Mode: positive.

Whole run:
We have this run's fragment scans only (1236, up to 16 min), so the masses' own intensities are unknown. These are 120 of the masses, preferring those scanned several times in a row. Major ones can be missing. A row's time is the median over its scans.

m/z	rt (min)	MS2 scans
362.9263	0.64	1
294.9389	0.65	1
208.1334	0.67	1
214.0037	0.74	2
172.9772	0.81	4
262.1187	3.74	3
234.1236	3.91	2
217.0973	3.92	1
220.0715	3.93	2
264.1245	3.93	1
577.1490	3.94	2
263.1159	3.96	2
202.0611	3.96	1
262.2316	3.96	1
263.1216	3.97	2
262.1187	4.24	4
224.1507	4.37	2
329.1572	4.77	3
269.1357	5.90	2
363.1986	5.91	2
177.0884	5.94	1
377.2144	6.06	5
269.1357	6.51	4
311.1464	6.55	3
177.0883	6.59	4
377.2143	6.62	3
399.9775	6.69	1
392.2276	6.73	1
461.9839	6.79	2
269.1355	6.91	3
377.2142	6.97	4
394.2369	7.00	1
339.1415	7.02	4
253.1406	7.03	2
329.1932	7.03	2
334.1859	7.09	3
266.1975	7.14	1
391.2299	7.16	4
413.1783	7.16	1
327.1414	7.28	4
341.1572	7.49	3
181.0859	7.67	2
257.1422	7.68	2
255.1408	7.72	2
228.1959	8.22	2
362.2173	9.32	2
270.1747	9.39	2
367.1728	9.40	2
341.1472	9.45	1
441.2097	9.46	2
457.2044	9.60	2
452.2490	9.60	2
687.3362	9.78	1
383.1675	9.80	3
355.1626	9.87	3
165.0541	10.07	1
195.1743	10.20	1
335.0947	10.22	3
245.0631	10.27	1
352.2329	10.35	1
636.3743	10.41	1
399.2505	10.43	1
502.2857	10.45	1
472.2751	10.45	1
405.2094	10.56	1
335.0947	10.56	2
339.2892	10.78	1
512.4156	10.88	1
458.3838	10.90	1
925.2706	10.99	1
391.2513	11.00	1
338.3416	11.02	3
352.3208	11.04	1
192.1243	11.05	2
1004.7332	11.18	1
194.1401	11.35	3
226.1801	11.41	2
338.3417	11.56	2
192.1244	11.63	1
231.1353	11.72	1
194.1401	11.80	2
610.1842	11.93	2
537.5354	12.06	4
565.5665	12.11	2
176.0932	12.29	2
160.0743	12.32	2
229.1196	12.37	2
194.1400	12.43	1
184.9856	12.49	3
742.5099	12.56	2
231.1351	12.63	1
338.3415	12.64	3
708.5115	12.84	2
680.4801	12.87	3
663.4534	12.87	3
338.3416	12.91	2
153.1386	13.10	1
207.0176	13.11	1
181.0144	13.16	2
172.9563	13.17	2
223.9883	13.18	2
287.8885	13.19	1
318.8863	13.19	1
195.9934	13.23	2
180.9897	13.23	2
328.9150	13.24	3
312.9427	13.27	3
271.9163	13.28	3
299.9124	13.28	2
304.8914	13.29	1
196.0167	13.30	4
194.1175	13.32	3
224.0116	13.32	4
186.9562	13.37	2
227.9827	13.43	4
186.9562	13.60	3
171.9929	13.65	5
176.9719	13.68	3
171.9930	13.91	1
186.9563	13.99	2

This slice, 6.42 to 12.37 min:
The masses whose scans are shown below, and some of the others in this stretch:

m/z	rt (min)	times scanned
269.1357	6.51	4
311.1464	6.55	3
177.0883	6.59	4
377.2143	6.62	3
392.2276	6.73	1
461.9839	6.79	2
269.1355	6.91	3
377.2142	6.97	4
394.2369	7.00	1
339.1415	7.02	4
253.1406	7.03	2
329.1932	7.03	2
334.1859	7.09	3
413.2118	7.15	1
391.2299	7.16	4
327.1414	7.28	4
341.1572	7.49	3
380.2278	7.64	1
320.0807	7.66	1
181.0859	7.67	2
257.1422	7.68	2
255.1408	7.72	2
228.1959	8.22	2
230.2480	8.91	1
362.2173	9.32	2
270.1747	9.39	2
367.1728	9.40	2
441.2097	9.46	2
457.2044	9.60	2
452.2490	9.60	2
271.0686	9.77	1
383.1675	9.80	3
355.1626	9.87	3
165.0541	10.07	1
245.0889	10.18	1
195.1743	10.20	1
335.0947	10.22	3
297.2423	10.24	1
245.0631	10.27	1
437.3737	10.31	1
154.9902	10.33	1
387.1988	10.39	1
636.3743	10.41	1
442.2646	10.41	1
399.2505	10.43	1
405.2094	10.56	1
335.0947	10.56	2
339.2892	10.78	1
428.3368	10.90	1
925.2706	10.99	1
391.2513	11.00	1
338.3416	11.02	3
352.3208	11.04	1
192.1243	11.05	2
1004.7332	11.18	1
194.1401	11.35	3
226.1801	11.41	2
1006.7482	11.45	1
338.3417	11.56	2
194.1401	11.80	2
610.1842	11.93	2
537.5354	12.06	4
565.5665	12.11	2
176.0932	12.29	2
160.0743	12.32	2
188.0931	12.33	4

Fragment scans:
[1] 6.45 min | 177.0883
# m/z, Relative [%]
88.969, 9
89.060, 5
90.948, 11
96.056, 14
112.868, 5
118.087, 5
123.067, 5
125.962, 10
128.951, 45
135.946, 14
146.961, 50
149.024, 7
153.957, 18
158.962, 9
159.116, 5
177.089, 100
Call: Composition C7H9N6+; not identified further. May be an in-source fragment. Some main peaks are unassigned, so the spectrum may be mixed.

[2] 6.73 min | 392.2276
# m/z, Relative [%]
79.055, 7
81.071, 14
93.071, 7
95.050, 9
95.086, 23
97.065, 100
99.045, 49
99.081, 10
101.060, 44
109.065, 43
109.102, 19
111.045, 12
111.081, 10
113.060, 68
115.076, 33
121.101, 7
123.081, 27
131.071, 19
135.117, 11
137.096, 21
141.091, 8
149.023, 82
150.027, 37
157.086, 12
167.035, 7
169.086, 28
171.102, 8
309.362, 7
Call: Ion C18H34NO8+, likely [M+NH4]+ of C18H30O8; structure open. This ion alone may not settle the call. Confidence 0.71.
Annotated peaks: 79.055 = C6H7+; 81.071 = C6H9+; 93.071 = C7H9+; 95.050 = C6H7O+; 95.086 = C7H11+; 97.065 = C6H9O+; 99.045 = C5H7O2+; 99.081 = C6H11O+; 101.060 = C5H9O2+; 109.065 = C7H9O+; 109.102 = C8H13+; 111.045 = C6H7O2+; 111.081 = C7H11O+; 113.060 = C6H9O2+; 115.076 = C6H11O2+; 121.101 = C9H13+; 123.081 = C8H11O+; 131.071 = C6H11O3+; 135.117 = C10H15+; 137.096 = C9H13O+; 141.091 = C8H13O2+; 149.023 = C8H5O3+; 157.086 = C8H13O3+; 167.035 = C8H7O4+; 169.086 = C9H13O3+; 171.102 = C9H15O3+

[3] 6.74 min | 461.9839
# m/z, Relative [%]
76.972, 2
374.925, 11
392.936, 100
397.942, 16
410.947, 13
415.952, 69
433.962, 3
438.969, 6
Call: Likely inorganic or metal-containing ion. Confidence 0.80.

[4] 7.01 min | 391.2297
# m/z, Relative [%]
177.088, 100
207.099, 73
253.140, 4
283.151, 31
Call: C15H30N6O6, seen as [M+H]+. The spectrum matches Hexa(methoxymethyl)melamine, COCN(COC)c1nc(N(COC)COC)nc(N(COC)COC)n1 (MSI level 2). Belongs to Organic nitrogen compounds / Organonitrogen compounds.
Annotated peaks: 253.140 = C9H21N2O6+

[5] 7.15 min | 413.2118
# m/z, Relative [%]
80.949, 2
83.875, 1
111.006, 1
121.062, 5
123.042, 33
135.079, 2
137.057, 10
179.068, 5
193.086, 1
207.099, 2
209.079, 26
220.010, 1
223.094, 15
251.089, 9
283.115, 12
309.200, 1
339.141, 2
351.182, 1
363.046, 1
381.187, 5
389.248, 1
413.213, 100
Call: Appears at about the same time as scan 4, and the two masses fit one molecule, C15H30N6O6, as [M+H]+ there and [M+Na]+ here. [M+Na]+ of C15H30N6O6, probably Hexa(methoxymethyl)melamine, COCN(COC)c1nc(N(COC)COC)nc(N(COC)COC)n1. Confidence 0.87. Class: Organonitrogen compounds. This ion alone may not settle the call.
Annotated peaks: 111.006 = C3H4NaO3+; 121.062 = C6H10NaO+; 135.079 = C7H12NaO+; 251.089 = C9H14N3NaO4+•; 339.141 = C11H20N6NaO5+; 381.187 = C14H26N6NaO5+; 413.213 = precursor

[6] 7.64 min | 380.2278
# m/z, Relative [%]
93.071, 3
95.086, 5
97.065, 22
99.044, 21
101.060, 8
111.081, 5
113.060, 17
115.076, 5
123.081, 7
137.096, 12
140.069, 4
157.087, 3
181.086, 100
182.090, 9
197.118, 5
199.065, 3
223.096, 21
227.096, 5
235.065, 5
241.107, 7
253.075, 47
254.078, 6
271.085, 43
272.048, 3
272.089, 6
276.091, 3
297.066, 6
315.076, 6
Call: Best ion formula, uncertain: C17H34NO8+. Confidence 0.59.
Annotated peaks: 95.086 = C7H11+; 97.065 = C6H9O+; 99.044 = C5H7O2+; 101.060 = C5H9O2+; 111.081 = C7H11O+; 113.060 = C6H9O2+; 115.076 = C6H11O2+; 123.081 = C8H11O+; 137.096 = C9H13O+; 181.086 = C10H13O3+; 197.118 = C11H17O3+

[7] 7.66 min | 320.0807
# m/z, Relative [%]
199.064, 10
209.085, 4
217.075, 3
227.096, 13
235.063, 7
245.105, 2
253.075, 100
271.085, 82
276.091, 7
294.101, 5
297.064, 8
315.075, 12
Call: Likely metal adduct ion. Confidence 0.54.

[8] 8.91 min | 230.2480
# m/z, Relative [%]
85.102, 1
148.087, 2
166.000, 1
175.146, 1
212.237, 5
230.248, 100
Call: Ion C14H32NO+, likely [M+H]+ of C14H31NO; structure open. Confidence 0.74.
Ranked candidates for C14H31NO [M+H]+: 14-aminotetradecan-1-ol, NCCCCCCCCCCCCCCO: 0.14; 12-(dimethylamino)dodecan-6-ol, CCCCCC(O)CCCCCCN(C)C: 0.05; other: 0.81
Annotated peaks: 85.102 = C6H13+; 212.237 = C14H30N+; 230.248 = precursor

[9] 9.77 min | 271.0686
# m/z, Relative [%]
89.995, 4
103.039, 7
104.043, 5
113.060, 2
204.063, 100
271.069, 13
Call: Best ion formula, uncertain: C12H12N2NaO4+. Confidence 0.64.
Annotated peaks: 103.039 = C4H7O3+; 204.063 = C9H11NNaO3+; 271.069 = precursor

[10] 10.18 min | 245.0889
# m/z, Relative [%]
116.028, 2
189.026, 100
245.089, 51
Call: Best ion formula, uncertain: C9H17N4S2+. Confidence 0.60.
Annotated peaks: 189.026 = C5H9N4S2+; 245.089 = precursor

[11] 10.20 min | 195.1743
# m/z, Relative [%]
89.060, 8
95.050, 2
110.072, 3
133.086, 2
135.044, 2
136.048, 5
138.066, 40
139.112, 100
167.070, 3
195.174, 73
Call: Ion C13H23O+, likely [M+H]+ of C13H22O; structure open. Confidence 0.88.
Annotated peaks: 139.112 = C9H15O+; 195.174 = precursor

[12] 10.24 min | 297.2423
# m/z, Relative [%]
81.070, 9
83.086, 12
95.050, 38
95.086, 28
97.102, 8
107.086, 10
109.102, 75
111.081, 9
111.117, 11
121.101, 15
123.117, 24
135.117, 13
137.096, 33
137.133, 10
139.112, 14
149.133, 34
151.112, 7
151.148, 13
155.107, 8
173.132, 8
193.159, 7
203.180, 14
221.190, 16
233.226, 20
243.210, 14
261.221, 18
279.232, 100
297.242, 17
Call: Ion C18H33O3+, likely [M+H]+ of C18H32O3; structure open. Confidence 0.76.
Annotated peaks: 81.070 = C6H9+; 83.086 = C6H11+; 95.050 = C6H7O+; 95.086 = C7H11+; 97.102 = C7H13+; 107.086 = C8H11+; 109.102 = C8H13+; 111.081 = C7H11O+; 111.117 = C8H15+; 121.101 = C9H13+; 123.117 = C9H15+; 135.117 = C10H15+; 137.096 = C9H13O+; 137.133 = C10H17+; 139.112 = C9H15O+; 149.133 = C11H17+; 151.112 = C10H15O+; 151.148 = C11H19+; 155.107 = C9H15O2+; 193.159 = C13H21O+; 203.180 = C15H23+; 221.190 = C15H25O+; 297.242 = precursor

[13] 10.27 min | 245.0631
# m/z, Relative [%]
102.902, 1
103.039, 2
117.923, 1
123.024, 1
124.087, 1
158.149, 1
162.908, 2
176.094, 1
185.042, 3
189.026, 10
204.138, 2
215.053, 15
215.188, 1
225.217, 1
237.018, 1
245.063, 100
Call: Mass differences fit CH2O to 215.053, C2H4O2 to 185.042. Fragments with one fitting formula: 103.039 C4H7O3+.

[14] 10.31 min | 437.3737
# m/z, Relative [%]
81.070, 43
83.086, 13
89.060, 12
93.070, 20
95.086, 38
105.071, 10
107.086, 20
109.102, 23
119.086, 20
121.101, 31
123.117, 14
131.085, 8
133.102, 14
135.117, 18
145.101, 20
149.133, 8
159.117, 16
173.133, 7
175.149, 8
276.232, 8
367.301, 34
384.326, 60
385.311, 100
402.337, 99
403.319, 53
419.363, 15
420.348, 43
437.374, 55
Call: Mass differences fit NH3 to 420.348, H2O + NH3 to 402.337. Fragments with one fitting formula: 173.133 C13H17+, 159.117 C12H15+, 149.133 C11H17+, 135.117 C10H15+, 133.102 C10H13+, 123.117 C9H15+, 121.101 C9H13+, 119.086 C9H11+, 109.102 C8H13+, 107.086 C8H11+, 105.071 C8H9+, 95.086 C7H11+, 93.070 C7H9+, 89.060 C4H9O2+, 83.086 C6H11+, 81.070 C6H9+.

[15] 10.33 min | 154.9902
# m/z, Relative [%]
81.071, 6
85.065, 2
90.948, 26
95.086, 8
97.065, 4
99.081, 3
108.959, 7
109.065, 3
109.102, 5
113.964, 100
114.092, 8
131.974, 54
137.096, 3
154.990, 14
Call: Reads as iron adduct ion (FeC4H7N2O+). Confidence 0.92.

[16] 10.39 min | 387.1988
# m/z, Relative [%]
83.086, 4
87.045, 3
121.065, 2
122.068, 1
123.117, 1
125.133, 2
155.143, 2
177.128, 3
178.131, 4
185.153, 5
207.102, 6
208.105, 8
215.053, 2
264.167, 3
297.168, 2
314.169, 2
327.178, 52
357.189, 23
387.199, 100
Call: Best ion formula, uncertain: C17H32NaO8+.

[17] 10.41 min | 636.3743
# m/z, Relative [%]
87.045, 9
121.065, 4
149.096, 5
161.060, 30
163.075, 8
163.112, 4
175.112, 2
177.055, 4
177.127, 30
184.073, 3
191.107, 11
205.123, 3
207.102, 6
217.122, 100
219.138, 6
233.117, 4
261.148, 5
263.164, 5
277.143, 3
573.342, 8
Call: Best ion formula, uncertain: C34H54NO10+. Confidence 0.68.
Annotated peaks: 87.045 = C4H7O2+; 121.065 = C8H9O+; 149.096 = C10H13O+; 161.060 = C10H9O2+; 163.075 = C10H11O2+; 177.055 = C10H9O3+; 177.127 = C12H17O+; 191.107 = C12H15O2+; 207.102 = C12H15O3+; 217.122 = C14H17O2+; 219.138 = C14H19O2+; 233.117 = C14H17O3+; 261.148 = C16H21O3+; 263.164 = C16H23O3+; 573.342 = C33H49O8+

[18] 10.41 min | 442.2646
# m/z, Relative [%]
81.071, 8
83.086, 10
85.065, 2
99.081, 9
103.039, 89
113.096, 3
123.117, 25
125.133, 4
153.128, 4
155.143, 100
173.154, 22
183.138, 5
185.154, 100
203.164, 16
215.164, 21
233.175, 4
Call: Ion C19H40NO10+, likely [M+NH4]+ of C19H36O10; structure open. Confidence 0.86.
Annotated peaks: 81.071 = C6H9+; 83.086 = C6H11+; 99.081 = C6H11O+; 103.039 = C4H7O3+; 123.117 = C9H15+; 125.133 = C9H17+; 153.128 = C10H17O+; 155.143 = C10H19O+; 173.154 = C10H21O2+; 183.138 = C11H19O2+; 185.154 = C11H21O2+; 203.164 = C11H23O3+; 215.164 = C12H23O3+; 233.175 = C12H25O4+

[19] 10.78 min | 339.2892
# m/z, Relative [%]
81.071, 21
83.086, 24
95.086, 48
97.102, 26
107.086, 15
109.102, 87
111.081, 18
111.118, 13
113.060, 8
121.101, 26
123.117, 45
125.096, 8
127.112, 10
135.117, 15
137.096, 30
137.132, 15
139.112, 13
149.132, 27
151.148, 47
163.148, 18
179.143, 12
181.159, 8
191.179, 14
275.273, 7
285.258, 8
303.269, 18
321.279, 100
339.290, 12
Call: Composition C21H39O3+; not identified further. Confidence 0.99.
Annotated peaks: 81.071 = C6H9+; 83.086 = C6H11+; 95.086 = C7H11+; 97.102 = C7H13+; 107.086 = C8H11+; 109.102 = C8H13+; 111.081 = C7H11O+; 111.118 = C8H15+; 113.060 = C6H9O2+; 121.101 = C9H13+; 123.117 = C9H15+; 125.096 = C8H13O+; 127.112 = C8H15O+; 135.117 = C10H15+; 137.096 = C9H13O+; 137.132 = C10H17+; 139.112 = C9H15O+; 149.132 = C11H17+; 151.148 = C11H19+; 163.148 = C12H19+; 179.143 = C12H19O+; 181.159 = C12H21O+; 191.179 = C14H23+; 275.273 = C20H35+; 285.258 = C21H33+; 303.269 = C21H35O+; 339.290 = precursor

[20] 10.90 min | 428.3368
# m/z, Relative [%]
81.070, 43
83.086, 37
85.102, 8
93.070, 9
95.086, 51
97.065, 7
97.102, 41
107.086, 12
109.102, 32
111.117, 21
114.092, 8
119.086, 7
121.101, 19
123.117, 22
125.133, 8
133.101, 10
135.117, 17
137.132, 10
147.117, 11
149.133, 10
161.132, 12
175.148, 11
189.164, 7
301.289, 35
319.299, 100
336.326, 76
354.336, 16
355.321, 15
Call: Composition C24H46NO5+; not identified further. Confidence 0.96.
Annotated peaks: 81.070 = C6H9+; 83.086 = C6H11+; 85.102 = C6H13+; 93.070 = C7H9+; 95.086 = C7H11+; 97.065 = C6H9O+; 97.102 = C7H13+; 107.086 = C8H11+; 109.102 = C8H13+; 111.117 = C8H15+; 114.092 = C6H12NO+; 119.086 = C9H11+; 121.101 = C9H13+; 123.117 = C9H15+; 125.133 = C9H17+; 133.101 = C10H13+; 135.117 = C10H15+; 137.132 = C10H17+; 147.117 = C11H15+; 149.133 = C11H17+; 161.132 = C12H17+; 175.148 = C13H19+; 189.164 = C14H21+

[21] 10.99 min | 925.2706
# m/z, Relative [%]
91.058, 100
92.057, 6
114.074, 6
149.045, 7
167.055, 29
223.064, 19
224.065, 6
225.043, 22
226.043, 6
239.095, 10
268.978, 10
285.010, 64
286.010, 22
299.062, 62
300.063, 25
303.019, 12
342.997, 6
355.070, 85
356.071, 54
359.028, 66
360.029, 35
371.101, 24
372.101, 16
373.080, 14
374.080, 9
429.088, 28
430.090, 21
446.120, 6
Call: Likely siloxane background ion. Confidence 0.95.

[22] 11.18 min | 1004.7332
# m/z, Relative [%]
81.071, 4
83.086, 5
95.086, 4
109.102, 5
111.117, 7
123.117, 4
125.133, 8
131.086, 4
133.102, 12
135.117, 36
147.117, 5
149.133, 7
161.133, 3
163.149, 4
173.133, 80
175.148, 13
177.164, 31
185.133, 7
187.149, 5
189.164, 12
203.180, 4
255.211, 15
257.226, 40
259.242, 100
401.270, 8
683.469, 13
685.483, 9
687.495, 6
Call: Best ion formula, uncertain: C65H98NO7+. Confidence 0.54.
Annotated peaks: 83.086 = C6H11+; 109.102 = C8H13+; 111.117 = C8H15+; 125.133 = C9H17+; 133.102 = C10H13+; 135.117 = C10H15+; 147.117 = C11H15+; 149.133 = C11H17+; 163.149 = C12H19+; 173.133 = C13H17+; 175.148 = C13H19+; 177.164 = C13H21+; 185.133 = C14H17+; 187.149 = C14H19+; 189.164 = C14H21+; 255.211 = C19H27+; 257.226 = C19H29+; 259.242 = C19H31+; 401.270 = C25H37O4+; 683.469 = C45H63O5+; 685.483 = C45H65O5+

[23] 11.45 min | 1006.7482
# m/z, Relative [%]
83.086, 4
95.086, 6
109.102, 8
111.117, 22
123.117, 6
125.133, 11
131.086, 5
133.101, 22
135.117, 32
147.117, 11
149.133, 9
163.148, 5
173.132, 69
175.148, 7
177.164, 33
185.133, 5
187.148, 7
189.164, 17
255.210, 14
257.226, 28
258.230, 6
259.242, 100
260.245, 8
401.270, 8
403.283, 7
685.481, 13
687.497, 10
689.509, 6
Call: Fragments with one fitting formula: 163.148 C12H19+, 149.133 C11H17+, 135.117 C10H15+, 133.101 C10H13+, 125.133 C9H17+, 123.117 C9H15+, 111.117 C8H15+, 109.102 C8H13+, 95.086 C7H11+.

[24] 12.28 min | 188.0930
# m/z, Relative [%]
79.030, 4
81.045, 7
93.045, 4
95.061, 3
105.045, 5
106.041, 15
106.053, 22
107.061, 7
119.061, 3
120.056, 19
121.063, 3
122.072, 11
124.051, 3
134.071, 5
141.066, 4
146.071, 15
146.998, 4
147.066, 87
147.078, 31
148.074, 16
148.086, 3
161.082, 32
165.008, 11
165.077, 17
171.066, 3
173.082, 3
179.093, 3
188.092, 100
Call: Mass differences fit HCN to 161.082. Fragments with one fitting formula: 147.066 C6H11O4+, 134.071 C7H8N3+, 120.056 C6H6N3+, 107.061 C6H7N2+, 106.041 C5H4N3+, 105.045 C6H5N2+, 81.045 C4H5N2+.

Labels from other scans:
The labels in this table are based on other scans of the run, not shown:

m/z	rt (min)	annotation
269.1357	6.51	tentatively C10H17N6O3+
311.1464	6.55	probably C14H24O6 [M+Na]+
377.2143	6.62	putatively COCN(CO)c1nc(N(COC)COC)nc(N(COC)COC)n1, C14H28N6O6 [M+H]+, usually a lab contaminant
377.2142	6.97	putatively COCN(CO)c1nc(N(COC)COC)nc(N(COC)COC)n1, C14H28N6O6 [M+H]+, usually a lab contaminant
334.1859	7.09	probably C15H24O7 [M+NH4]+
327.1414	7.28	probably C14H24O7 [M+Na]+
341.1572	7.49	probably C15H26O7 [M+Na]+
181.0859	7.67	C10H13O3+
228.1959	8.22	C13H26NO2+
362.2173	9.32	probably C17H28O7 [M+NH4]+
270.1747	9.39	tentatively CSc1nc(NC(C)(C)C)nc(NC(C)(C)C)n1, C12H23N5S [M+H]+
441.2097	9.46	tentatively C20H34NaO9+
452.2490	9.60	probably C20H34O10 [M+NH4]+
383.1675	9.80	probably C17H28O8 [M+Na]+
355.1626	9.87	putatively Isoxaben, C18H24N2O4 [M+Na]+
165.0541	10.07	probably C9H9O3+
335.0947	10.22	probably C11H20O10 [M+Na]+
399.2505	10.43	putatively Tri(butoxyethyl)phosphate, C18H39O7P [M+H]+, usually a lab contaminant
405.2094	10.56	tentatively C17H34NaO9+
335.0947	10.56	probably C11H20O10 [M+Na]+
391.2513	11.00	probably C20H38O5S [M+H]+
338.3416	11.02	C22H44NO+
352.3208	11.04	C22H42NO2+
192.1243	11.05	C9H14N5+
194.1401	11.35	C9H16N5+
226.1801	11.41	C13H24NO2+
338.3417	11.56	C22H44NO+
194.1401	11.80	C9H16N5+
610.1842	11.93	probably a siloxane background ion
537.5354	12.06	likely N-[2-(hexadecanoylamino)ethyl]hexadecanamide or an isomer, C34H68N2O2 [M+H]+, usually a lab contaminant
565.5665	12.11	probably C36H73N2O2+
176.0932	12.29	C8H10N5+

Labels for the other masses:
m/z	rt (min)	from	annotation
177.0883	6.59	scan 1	probably C7H9N6+ (the spectrum may be mixed)
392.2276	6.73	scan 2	probably C18H30O8 [M+NH4]+
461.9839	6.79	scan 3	probably an inorganic or metal-containing ion
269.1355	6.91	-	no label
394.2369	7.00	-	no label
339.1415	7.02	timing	probably [M+Na]+ of the molecule that gives 334.1859 (C15H24O7)
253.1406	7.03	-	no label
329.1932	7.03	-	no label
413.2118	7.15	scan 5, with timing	probably [M+Na]+ of the molecule that gives 391.2299 (putatively Hexa(methoxymethyl)melamine), usually a lab contaminant
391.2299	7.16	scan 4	putatively Hexa(methoxymethyl)melamine, C15H30N6O6 [M+H]+, usually a lab contaminant
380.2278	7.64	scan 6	tentatively C17H34NO8+
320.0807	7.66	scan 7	probably a metal adduct ion
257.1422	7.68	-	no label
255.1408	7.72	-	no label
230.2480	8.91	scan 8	probably C14H31NO [M+H]+
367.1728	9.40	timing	probably [M+Na]+ of the molecule that gives 362.2173 (C17H28O7)
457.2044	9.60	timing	probably [M+Na]+ of the molecule that gives 452.2490 (C20H34O10)
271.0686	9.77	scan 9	tentatively C12H12N2NaO4+
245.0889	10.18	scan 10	tentatively C9H17N4S2+
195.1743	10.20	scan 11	probably C13H22O [M+H]+
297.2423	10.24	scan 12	probably C18H32O3 [M+H]+
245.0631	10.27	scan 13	no label
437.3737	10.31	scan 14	no label
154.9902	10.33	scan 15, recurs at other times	probably an iron adduct ion (perhaps background, or a peak's tail)
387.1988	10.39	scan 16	tentatively C17H32NaO8+
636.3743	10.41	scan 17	tentatively C34H54NO10+
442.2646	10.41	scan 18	probably C19H36O10 [M+NH4]+
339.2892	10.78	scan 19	C21H39O3+
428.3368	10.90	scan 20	C24H46NO5+
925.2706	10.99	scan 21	probably a siloxane background ion
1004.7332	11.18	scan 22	tentatively C65H98NO7+
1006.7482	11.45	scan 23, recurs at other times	no label (perhaps background, or a peak's tail)
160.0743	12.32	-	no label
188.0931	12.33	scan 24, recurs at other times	no label (perhaps background, or a peak's tail)

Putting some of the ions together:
- At 7.09 min, 2 masses probably come from one molecule, C15H24O7: 334.1859 [M+NH4]+ and 339.1415 [M+Na]+.
- At 7.16 min, 2 masses probably come from one molecule, putatively Hexa(methoxymethyl)melamine (C15H30N6O6), usually a lab contaminant: 391.2299 [M+H]+ and 413.2118 [M+Na]+.
- At 9.32 min, 2 masses probably come from one molecule, C17H28O7: 362.2173 [M+NH4]+ and 367.1728 [M+Na]+.
- At 9.60 min, 2 masses probably come from one molecule, C20H34O10: 452.2490 [M+NH4]+ and 457.2044 [M+Na]+.